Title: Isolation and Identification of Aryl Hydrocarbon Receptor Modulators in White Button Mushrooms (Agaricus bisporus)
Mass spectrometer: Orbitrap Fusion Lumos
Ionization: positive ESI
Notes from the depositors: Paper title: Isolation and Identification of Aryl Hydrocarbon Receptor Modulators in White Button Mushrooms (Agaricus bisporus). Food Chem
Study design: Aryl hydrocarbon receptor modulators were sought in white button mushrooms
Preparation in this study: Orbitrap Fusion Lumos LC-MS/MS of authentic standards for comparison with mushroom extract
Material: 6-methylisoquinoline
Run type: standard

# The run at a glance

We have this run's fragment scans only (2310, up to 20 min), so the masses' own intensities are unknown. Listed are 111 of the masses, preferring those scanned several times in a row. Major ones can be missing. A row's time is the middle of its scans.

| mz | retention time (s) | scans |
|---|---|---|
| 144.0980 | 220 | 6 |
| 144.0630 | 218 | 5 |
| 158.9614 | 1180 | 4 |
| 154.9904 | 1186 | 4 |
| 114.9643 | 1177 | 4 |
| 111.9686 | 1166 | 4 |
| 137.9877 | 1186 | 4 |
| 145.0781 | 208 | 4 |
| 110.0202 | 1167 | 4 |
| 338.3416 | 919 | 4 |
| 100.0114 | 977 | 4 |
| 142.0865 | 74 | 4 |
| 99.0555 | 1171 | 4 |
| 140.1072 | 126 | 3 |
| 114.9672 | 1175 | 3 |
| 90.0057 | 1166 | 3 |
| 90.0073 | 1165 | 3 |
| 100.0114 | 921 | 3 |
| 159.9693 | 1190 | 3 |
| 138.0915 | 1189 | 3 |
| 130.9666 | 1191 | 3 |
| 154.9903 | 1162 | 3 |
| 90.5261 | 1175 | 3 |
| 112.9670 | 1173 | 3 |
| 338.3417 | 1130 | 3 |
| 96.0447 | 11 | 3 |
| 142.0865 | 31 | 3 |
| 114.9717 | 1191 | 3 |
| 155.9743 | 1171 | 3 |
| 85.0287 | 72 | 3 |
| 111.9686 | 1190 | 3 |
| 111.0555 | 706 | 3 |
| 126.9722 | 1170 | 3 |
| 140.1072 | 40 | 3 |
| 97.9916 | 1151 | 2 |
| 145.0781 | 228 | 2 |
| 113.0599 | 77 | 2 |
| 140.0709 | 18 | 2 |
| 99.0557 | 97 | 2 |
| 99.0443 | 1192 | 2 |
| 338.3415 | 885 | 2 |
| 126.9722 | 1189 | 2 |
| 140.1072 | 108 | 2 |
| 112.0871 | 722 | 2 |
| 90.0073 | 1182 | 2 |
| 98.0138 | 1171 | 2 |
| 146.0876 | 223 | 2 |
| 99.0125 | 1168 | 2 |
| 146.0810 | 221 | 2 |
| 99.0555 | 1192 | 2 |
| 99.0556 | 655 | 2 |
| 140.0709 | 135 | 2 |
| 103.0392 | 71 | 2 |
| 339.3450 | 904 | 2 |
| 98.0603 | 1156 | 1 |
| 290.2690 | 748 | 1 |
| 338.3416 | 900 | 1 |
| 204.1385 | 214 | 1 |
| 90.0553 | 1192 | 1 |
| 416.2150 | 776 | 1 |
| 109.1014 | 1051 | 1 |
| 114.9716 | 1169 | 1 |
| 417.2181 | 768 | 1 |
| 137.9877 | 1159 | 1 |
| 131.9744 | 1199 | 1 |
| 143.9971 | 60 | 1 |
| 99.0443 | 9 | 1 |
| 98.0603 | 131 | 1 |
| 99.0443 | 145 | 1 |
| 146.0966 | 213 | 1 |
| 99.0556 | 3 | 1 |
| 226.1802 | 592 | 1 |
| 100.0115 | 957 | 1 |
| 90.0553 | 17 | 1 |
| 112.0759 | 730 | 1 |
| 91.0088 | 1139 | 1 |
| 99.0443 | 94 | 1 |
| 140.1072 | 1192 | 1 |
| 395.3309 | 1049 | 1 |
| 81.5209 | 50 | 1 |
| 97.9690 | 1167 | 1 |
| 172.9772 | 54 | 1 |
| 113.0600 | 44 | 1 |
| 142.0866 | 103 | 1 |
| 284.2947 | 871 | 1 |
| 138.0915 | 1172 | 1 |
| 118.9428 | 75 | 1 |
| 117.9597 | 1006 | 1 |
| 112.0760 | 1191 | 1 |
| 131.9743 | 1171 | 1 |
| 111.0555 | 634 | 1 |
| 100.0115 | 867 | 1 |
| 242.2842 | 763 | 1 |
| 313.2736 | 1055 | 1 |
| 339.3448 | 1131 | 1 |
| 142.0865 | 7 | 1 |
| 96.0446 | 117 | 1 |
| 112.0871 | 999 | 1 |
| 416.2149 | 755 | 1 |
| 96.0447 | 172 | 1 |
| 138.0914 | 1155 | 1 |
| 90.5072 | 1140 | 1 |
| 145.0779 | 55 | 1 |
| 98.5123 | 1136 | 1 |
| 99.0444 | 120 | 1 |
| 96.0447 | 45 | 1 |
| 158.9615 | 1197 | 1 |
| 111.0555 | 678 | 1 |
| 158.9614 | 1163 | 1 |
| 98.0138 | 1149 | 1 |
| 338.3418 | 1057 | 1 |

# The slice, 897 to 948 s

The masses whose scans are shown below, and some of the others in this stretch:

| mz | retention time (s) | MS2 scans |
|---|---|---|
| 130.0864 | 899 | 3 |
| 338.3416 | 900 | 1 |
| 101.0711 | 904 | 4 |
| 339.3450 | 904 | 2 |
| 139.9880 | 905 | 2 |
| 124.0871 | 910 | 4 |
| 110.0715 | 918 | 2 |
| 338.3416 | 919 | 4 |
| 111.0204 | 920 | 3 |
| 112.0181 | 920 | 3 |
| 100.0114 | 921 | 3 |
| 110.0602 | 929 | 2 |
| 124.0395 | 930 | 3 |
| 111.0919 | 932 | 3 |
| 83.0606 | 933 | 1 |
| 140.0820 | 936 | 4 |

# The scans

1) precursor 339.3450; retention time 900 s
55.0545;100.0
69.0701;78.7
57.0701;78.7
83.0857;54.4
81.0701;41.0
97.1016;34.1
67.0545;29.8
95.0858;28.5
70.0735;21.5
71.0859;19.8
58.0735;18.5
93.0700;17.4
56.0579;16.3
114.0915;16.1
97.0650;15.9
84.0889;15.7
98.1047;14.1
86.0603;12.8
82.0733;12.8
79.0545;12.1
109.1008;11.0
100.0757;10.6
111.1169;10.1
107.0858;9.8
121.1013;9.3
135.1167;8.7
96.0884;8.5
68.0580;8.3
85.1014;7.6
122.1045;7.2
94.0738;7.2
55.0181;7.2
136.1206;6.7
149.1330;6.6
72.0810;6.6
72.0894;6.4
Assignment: [M+H]+ of FA 22:1 amide, C22H43NO. What was isolated is the M+1 isotope of that ion.

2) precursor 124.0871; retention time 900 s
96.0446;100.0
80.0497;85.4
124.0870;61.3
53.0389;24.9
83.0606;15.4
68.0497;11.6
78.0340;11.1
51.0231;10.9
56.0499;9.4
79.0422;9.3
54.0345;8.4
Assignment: Small ions: 83.0606 C4H7N2+, 80.0497 C5H6N+, 78.0340 C5H4N+, 68.0497 C4H6N+, 56.0499 C3H6N+, 53.0389 C4H5+, 51.0231 C4H3+.

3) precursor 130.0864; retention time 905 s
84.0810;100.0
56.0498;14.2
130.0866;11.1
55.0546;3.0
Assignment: Ion C6H12NO2+, likely [M+H]+ of C6H11NO2; structure open.
Peak formulas, by exact mass: 56.0498 = C3H6N+ (C3H6O2 lost) | 84.0810 = C5H10N+ (CH2O2 lost) | 130.0866 = C6H12NO2+ precursor
Structure candidates, most likely first: 0.36 Pipecolic acid, O=C(O)C1CCCCN1 as [M+H]+ | 0.04 2-(aziridin-1-yl)butanoic acid, CCC(C(=O)O)N1CC1 as [M+H]+ | 0.03 2-amino-6-hydroxyhexanoic acid, NC(CCCCO)C(=O)O as [M+H-H2O]+ | 0.57 none of these

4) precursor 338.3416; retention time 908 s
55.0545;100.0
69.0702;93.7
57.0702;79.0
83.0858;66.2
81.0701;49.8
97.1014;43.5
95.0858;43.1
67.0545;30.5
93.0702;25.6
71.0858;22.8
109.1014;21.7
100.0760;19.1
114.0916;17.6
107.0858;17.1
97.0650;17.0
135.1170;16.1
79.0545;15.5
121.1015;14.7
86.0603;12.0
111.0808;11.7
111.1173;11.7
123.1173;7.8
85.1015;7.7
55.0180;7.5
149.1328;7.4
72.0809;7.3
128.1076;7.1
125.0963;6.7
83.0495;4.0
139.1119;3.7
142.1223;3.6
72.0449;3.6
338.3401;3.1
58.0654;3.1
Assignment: FA 22:1 amide, C22H43NO, [M+H]+ (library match).
Peak formulas, by exact mass: 55.0545 = C4H7+ | 57.0702 = C4H9+ | 67.0545 = C5H7+ | 69.0702 = C5H9+ | 71.0858 = C5H11+ | 81.0701 = C6H9+ | 83.0858 = C6H11+ | 85.1015 = C6H13+ | 86.0603 = C4H8NO+ | 93.0702 = C7H9+ | 95.0858 = C7H11+ | 97.0650 = C6H9O+ | 97.1014 = C7H13+ | 100.0760 = C5H10NO+ | 107.0858 = C8H11+ | 109.1014 = C8H13+ | 111.0808 = C7H11O+ | 111.1173 = C8H15+ | 114.0916 = C6H12NO+ | 121.1015 = C9H13+ | 123.1173 = C9H15+ | 125.0963 = C8H13O+ | 128.1076 = C7H14NO+ | 135.1170 = C10H15+ | 139.1119 = C9H15O+ | 149.1328 = C11H17+ | 338.3401 = C22H44NO+ precursor

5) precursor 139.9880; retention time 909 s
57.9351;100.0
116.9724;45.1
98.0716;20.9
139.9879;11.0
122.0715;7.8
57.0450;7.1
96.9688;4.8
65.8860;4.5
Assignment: Reads as inorganic or metal-containing ion.

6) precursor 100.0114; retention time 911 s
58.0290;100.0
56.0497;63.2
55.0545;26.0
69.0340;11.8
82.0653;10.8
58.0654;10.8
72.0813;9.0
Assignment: No annotation.

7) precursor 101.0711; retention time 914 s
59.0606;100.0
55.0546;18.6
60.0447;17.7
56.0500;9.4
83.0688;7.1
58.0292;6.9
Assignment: Ion C4H9N2O+, likely [M+H]+ of C4H8N2O; structure open.
Peak formulas, by exact mass: 56.0500 = C3H6N+ (CH3NO lost) | 58.0292 = C2H4NO+ (C2H5N lost) | 59.0606 = C2H7N2+ (C2H2O lost) | 60.0447 = C2H6NO+ (C2H3N lost)
Structure candidates for C4H8N2O [M+H]+, most likely first: 0.20 N-(1-aminoethylidene)acetamide, CC(=O)N=C(C)N | 0.05 N-(methyliminomethyl)acetamide, CN=CNC(C)=O | 0.75 none of these

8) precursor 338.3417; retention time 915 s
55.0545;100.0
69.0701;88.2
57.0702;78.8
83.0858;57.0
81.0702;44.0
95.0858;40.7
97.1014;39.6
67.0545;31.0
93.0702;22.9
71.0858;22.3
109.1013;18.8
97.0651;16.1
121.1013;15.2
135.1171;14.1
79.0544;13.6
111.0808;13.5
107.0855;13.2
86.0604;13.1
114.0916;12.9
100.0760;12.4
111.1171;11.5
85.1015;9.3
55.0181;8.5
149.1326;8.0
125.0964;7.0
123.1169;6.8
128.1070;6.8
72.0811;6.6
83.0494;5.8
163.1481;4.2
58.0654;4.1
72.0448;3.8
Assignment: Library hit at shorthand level: FA 22:1 amide | C22H43NO | [M+H]+. The chain is known only by its carbons and double bonds.
Peak formulas, by exact mass: 55.0545 = C4H7+ | 57.0702 = C4H9+ | 67.0545 = C5H7+ | 69.0701 = C5H9+ | 71.0858 = C5H11+ | 81.0702 = C6H9+ | 83.0858 = C6H11+ | 85.1015 = C6H13+ | 86.0604 = C4H8NO+ | 93.0702 = C7H9+ | 95.0858 = C7H11+ | 97.0651 = C6H9O+ | 97.1014 = C7H13+ | 100.0760 = C5H10NO+ | 107.0855 = C8H11+ | 109.1013 = C8H13+ | 111.0808 = C7H11O+ | 111.1171 = C8H15+ | 114.0916 = C6H12NO+ | 121.1013 = C9H13+ | 123.1169 = C9H15+ | 125.0964 = C8H13O+ | 128.1070 = C7H14NO+ | 135.1171 = C10H15+ | 149.1326 = C11H17+ | 163.1481 = C12H19+

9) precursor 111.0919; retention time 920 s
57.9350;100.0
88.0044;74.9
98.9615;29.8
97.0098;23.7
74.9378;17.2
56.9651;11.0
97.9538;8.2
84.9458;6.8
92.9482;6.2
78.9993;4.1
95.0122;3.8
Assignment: Best ion formula, uncertain: C6H11N2+. This scan alone may not settle the call. Much of the strong signal is not assigned to this ion.

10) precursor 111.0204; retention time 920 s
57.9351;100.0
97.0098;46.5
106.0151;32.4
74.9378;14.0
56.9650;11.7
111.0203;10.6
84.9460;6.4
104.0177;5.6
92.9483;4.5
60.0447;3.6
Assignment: Reads as inorganic or metal-containing ion. This scan alone may not settle the call.

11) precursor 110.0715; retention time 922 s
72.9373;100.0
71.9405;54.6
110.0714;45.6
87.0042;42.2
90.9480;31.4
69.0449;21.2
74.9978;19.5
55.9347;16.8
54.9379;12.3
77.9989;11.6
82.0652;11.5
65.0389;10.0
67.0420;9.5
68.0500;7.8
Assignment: Best ion formula, uncertain: C5H8N3+. Possibly formed in the source. Much of the strong signal is not assigned to this ion.

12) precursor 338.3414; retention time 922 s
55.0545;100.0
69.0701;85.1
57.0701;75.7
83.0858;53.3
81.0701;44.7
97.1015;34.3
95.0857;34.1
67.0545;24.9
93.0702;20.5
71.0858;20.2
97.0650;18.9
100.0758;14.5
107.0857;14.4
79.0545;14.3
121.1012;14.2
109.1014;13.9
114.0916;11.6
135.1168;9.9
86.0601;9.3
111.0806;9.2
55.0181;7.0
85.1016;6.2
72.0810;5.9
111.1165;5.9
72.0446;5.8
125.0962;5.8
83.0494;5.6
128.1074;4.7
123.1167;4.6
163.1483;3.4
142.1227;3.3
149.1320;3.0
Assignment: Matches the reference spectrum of FA 22:1 amide: C22H43NO, ion [M+H]+.
Peak formulas, by exact mass: 55.0545 = C4H7+ | 57.0701 = C4H9+ | 67.0545 = C5H7+ | 69.0701 = C5H9+ | 71.0858 = C5H11+ | 81.0701 = C6H9+ | 83.0858 = C6H11+ | 85.1016 = C6H13+ | 86.0601 = C4H8NO+ | 93.0702 = C7H9+ | 95.0857 = C7H11+ | 97.0650 = C6H9O+ | 97.1015 = C7H13+ | 100.0758 = C5H10NO+ | 107.0857 = C8H11+ | 109.1014 = C8H13+ | 111.0806 = C7H11O+ | 111.1165 = C8H15+ | 114.0916 = C6H12NO+ | 121.1012 = C9H13+ | 123.1167 = C9H15+ | 125.0962 = C8H13O+ | 128.1074 = C7H14NO+ | 135.1168 = C10H15+ | 149.1320 = C11H17+ | 163.1483 = C12H19+

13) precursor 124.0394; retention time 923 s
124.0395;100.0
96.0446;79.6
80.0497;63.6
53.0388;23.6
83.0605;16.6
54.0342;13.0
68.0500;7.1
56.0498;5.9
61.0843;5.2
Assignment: Composition C6H6NO2+; not identified further. Class: Pyridines and derivatives.
Peak formulas, by exact mass: 53.0388 = C4H5+ (C2HNO2 lost) | 54.0342 = C3H4N+ (C3H2O2 lost) | 68.0500 = C4H6N+ (C2O2 lost) | 80.0497 = C5H6N+ (CO2 lost) | 96.0446 = C5H6NO+ (CO lost) | 124.0395 = C6H6NO2+ precursor

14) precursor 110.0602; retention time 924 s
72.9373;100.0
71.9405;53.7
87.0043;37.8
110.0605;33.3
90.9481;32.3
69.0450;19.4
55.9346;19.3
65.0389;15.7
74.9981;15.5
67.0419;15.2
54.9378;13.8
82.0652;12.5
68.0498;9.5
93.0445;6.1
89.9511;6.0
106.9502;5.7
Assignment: Best ion formula, uncertain: C6H8NO+. Much of the strong signal is not assigned to this ion.

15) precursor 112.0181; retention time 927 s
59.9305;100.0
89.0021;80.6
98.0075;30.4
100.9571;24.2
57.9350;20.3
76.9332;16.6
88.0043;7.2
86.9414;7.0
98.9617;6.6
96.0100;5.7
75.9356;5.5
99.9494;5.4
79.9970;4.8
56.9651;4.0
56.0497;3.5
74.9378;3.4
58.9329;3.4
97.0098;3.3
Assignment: Reads as inorganic or metal-containing ion.

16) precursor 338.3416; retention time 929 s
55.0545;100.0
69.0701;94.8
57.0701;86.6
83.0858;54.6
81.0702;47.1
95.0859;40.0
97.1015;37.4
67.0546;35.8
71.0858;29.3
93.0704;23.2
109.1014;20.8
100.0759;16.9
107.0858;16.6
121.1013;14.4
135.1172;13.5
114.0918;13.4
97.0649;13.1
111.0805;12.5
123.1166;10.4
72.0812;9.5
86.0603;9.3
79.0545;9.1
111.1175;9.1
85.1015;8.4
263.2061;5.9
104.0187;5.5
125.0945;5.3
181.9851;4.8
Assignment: C22H43NO, seen as [M+H]+: FA 22:1 amide.
Peak formulas, by exact mass: 55.0545 = C4H7+ | 57.0701 = C4H9+ | 67.0546 = C5H7+ | 69.0701 = C5H9+ | 71.0858 = C5H11+ | 81.0702 = C6H9+ | 83.0858 = C6H11+ | 85.1015 = C6H13+ | 86.0603 = C4H8NO+ | 93.0704 = C7H9+ | 95.0859 = C7H11+ | 97.0649 = C6H9O+ | 97.1015 = C7H13+ | 100.0759 = C5H10NO+ | 107.0858 = C8H11+ | 109.1014 = C8H13+ | 111.0805 = C7H11O+ | 111.1175 = C8H15+ | 114.0918 = C6H12NO+ | 121.1013 = C9H13+ | 123.1166 = C9H15+ | 135.1172 = C10H15+

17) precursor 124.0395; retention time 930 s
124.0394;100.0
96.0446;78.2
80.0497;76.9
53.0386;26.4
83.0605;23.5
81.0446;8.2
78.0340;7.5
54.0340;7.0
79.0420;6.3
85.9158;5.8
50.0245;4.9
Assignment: nicotinic acid, C6H5NO2, [M+H]+, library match (level 2). SMILES O=C(O)c1cccnc1 Ambiguous: Isonicotinic acid (O=C(O)c1ccncc1) fits too.
Peak formulas, by exact mass: 53.0386 = C4H5+ (C2HNO2 lost) | 78.0340 = C5H4N+ (CH2O2 lost) | 80.0497 = C5H6N+ (CO2 lost) | 96.0446 = C5H6NO+ (CO lost) | 124.0394 = C6H6NO2+ precursor

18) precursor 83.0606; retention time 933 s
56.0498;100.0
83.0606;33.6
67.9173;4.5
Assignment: Best ion formula, uncertain: C4H7N2+. Possibly formed in the source.
Peak formulas, by exact mass: 56.0498 = C3H6N+ (HCN lost) | 83.0606 = C4H7N2+ precursor

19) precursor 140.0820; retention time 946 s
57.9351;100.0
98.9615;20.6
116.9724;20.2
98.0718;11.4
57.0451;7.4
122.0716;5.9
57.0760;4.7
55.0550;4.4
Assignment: Ion C6H10N3O+, likely [M+H]+ of C6H9N3O; structure open. Much of the strong signal is not assigned to this ion.

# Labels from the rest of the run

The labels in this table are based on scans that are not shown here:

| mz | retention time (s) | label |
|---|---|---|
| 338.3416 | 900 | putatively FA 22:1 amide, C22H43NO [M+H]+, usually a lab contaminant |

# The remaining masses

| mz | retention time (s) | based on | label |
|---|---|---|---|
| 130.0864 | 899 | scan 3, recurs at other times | probably C6H11NO2 [M+H]+ (perhaps background, or a peak's tail) |
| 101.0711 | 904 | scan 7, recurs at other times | probably C4H8N2O [M+H]+ (perhaps background, or a peak's tail) |
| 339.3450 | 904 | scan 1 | perhaps an isotope peak of C22H44NO+ |
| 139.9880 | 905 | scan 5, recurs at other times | probably an inorganic or metal-containing ion (perhaps background, or a peak's tail) |
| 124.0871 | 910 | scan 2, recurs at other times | unlabelled (perhaps background, or a peak's tail) |
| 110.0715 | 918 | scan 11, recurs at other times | tentatively C5H8N3+ (the spectrum may be mixed) (perhaps background, or a peak's tail) |
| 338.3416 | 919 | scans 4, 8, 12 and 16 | putatively FA 22:1 amide, C22H43NO [M+H]+, usually a lab contaminant |
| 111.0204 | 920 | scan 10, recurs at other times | probably an inorganic or metal-containing ion (perhaps background, or a peak's tail) |
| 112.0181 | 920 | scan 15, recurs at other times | probably an inorganic or metal-containing ion (perhaps background, or a peak's tail) |
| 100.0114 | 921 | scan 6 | unlabelled |
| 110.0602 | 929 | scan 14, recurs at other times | tentatively C6H8NO+ (the spectrum may be mixed) (perhaps background, or a peak's tail) |
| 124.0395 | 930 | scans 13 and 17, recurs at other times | putatively nicotinic acid or an isomer, C6H5NO2 [M+H]+ (perhaps background, or a peak's tail) |
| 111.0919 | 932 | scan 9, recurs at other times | tentatively C6H11N2+ (the spectrum may be mixed) (perhaps background, or a peak's tail) |
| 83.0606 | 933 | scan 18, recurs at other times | tentatively C4H7N2+ (perhaps background, or a peak's tail) |
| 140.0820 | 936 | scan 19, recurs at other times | probably C6H9N3O [M+H]+ (the spectrum may be mixed) (perhaps background, or a peak's tail) |